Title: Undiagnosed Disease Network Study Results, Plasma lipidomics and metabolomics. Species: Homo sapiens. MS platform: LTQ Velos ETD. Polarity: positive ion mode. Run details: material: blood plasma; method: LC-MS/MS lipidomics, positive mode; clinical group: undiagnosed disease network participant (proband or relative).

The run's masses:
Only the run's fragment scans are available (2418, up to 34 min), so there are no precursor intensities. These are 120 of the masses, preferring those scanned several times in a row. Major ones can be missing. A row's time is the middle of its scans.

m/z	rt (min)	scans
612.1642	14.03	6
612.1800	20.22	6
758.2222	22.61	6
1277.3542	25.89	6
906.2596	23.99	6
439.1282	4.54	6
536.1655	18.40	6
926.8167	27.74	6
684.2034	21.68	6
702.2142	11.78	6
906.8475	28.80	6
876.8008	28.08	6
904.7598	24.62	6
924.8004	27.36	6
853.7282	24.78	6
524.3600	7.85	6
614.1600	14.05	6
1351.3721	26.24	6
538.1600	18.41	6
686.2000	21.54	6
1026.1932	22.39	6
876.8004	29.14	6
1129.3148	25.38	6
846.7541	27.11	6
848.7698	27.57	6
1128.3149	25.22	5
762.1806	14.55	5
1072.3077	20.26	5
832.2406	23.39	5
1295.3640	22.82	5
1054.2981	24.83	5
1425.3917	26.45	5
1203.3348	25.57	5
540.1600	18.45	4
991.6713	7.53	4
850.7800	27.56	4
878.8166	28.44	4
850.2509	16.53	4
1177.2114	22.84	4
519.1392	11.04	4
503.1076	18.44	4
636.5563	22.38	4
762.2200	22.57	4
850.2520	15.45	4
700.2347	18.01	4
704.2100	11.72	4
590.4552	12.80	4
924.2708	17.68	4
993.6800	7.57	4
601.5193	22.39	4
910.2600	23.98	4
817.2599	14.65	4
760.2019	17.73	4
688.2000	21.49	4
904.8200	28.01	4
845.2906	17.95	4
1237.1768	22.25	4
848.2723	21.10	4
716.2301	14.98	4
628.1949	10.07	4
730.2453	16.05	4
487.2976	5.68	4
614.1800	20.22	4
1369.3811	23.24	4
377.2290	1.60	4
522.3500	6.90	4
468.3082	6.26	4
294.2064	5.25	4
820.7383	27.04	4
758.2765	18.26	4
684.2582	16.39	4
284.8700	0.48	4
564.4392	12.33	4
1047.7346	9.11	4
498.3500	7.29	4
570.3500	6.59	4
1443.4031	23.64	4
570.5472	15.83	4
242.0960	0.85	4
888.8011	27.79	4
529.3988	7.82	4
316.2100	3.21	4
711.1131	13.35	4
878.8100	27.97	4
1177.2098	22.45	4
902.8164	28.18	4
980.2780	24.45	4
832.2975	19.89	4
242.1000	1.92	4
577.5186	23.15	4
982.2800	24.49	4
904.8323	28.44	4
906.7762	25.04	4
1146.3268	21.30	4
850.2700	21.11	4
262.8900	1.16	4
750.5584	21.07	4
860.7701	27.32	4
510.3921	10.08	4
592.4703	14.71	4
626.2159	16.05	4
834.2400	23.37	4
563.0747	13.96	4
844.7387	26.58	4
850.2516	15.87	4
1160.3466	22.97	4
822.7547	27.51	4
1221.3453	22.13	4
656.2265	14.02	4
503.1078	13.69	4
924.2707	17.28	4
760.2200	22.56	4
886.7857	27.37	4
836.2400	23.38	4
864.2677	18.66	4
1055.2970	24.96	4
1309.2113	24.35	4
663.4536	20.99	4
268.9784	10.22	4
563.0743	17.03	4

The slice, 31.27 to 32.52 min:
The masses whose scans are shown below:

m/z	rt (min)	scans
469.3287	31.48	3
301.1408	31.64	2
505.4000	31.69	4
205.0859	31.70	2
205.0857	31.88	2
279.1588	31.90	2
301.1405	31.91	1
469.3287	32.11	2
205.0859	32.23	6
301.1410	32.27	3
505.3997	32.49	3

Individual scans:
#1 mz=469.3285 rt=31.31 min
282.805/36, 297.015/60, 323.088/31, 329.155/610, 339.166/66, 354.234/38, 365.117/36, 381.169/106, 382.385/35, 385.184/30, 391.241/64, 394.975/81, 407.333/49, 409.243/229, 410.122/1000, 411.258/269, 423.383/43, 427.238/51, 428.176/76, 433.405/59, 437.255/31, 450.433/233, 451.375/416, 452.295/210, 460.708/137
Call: Tentative composition C28H46NaO4+. Another ion of the same compound would help confirm this.

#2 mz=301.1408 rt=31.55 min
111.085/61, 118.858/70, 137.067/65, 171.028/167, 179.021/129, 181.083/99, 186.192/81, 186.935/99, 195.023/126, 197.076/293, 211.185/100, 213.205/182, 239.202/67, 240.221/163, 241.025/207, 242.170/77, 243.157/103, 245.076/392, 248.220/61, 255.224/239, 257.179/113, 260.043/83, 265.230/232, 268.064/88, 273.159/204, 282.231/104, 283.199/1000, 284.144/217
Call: Tentative composition C16H22NaO4+. Much of the strong signal is not assigned to this ion.

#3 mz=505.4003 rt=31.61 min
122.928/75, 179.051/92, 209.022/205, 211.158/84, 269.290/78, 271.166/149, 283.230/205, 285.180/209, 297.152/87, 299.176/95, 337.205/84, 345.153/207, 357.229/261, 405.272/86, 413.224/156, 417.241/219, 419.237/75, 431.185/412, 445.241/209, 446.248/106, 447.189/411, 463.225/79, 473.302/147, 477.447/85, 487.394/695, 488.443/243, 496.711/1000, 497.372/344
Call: Tentative composition C30H53N2O4+. A better scan would help confirm this. Much of the strong signal is not assigned to this ion.

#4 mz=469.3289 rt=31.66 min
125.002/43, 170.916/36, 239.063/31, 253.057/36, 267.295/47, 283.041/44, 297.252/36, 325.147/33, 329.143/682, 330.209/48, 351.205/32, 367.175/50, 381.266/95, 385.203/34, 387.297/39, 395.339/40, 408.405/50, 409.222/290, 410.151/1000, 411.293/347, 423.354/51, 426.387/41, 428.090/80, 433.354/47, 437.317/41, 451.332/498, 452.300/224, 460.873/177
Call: Tentative composition C28H46NaO4+. Another ion of the same compound would help confirm this.

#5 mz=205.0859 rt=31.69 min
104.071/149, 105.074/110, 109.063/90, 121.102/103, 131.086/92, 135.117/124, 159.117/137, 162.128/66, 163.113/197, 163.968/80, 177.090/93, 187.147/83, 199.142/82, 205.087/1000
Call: Ion formula C12H13O3+; adduct and structure open. A better scan would help confirm this.

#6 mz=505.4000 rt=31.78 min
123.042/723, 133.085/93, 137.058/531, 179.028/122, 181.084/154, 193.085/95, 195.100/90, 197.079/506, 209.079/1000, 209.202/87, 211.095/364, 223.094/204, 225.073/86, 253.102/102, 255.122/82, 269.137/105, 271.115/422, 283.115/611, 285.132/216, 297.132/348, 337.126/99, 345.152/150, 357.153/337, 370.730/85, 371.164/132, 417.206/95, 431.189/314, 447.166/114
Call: Tentative composition C30H53N2O4+. A better scan would help confirm this. Much of the strong signal is not assigned to this ion.

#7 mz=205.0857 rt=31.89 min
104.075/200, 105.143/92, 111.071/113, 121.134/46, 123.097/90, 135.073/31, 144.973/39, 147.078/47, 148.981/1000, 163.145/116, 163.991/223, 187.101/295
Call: Ion formula C12H13O3+; adduct and structure open. A better scan would help confirm this. Much of the strong signal is not assigned to this ion.

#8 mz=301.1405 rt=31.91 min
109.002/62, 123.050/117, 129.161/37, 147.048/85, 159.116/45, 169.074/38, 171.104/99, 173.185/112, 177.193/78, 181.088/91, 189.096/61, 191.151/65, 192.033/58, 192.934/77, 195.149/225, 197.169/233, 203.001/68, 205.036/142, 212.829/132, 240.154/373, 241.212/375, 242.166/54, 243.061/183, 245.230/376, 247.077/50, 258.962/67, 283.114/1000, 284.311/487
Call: Tentative composition C16H22NaO4+. A better scan would help confirm this. Much of the strong signal is not assigned to this ion.

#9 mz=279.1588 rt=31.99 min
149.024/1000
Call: C16H23O4+; most likely C16H22O4 as [M+H]+. No structure assigned. (p = 0.77). Class: Benzene and substituted derivatives.
Possible structures for C16H22O4 [M+H]+ (probability):
0.27 Dibutyl phthalate, CCCCOC(=O)c1ccccc1C(=O)OCCCC
0.07 Octyl hydrogen phthalate, CCCCCCCCOC(=O)c1ccccc1C(=O)O
0.07 Diisobutyl phthalate, CC(C)COC(=O)c1ccccc1C(=O)OCC(C)C
0.59 other

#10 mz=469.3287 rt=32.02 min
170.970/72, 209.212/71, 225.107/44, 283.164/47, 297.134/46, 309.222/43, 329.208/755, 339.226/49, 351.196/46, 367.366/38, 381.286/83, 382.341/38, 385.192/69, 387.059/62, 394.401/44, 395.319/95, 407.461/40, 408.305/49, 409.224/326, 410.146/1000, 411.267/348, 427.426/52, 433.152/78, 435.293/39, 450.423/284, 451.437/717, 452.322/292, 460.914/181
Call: Tentative composition C28H46NaO4+. Another ion of the same compound would help confirm this.

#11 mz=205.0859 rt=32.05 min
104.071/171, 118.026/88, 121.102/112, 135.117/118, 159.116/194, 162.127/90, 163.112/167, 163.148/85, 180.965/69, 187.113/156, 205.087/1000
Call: Ion formula C12H13O3+; adduct and structure open. A better scan would help confirm this.

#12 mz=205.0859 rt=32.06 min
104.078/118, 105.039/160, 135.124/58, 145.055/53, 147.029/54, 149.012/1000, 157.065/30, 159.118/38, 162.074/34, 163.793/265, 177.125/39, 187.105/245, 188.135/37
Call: Ion formula C12H13O3+; adduct and structure open. A better scan would help confirm this. Much of the strong signal is not assigned to this ion.

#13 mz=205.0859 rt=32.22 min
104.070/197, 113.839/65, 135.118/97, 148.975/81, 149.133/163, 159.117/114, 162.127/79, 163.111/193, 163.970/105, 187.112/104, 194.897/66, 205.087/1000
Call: Tentative composition C12H13O3+. A better scan would help confirm this.

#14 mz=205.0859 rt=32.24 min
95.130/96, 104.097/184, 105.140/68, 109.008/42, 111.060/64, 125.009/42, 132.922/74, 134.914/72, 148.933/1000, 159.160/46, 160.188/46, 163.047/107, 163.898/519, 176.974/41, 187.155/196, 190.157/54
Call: Tentative composition C12H13O3+. A better scan would help confirm this. Much of the strong signal is not assigned to this ion.

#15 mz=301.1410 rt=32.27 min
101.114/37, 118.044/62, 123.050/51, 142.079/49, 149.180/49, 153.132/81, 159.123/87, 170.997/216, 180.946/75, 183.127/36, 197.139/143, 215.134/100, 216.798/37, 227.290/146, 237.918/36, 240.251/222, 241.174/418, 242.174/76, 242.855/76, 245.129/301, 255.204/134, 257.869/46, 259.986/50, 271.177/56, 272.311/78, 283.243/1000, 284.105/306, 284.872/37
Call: Tentative composition C16H22NaO4+. A better scan would help confirm this. Much of the strong signal is not assigned to this ion.

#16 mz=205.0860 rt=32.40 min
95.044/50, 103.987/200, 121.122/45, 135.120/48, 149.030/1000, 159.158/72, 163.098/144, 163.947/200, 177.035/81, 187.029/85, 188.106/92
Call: Tentative composition C12H13O3+. A better scan would help confirm this. Much of the strong signal is not assigned to this ion.

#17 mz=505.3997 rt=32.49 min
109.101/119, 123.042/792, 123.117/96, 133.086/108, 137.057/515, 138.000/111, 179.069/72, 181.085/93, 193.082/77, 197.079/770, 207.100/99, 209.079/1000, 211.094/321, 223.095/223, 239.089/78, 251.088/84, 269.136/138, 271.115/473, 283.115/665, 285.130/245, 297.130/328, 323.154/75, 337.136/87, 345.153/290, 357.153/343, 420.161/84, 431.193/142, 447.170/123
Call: Tentative composition C30H53N2O4+. A better scan would help confirm this. Much of the strong signal is not assigned to this ion.

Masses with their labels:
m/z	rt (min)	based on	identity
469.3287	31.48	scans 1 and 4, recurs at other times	tentatively C28H46NaO4+ (perhaps background, or a peak's tail)
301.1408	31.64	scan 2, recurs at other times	tentatively C16H22NaO4+ (the spectrum may be mixed) (perhaps background, or a peak's tail)
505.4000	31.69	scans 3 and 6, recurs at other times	tentatively C30H53N2O4+ (the spectrum may be mixed) (perhaps background, or a peak's tail)
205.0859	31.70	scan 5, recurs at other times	probably C12H13O3+ (perhaps background, or a peak's tail)
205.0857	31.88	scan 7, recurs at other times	probably C12H13O3+ (the spectrum may be mixed) (perhaps background, or a peak's tail)
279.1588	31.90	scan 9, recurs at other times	probably C16H22O4 [M+H]+ (perhaps background, or a peak's tail)
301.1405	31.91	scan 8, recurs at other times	tentatively C16H22NaO4+ (the spectrum may be mixed) (perhaps background, or a peak's tail)
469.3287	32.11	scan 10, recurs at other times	tentatively C28H46NaO4+ (perhaps background, or a peak's tail)
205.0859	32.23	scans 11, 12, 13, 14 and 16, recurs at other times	probably C12H13O3+ (perhaps background, or a peak's tail)
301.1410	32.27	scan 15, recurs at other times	tentatively C16H22NaO4+ (the spectrum may be mixed) (perhaps background, or a peak's tail)
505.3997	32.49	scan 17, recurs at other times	tentatively C30H53N2O4+ (the spectrum may be mixed) (perhaps background, or a peak's tail)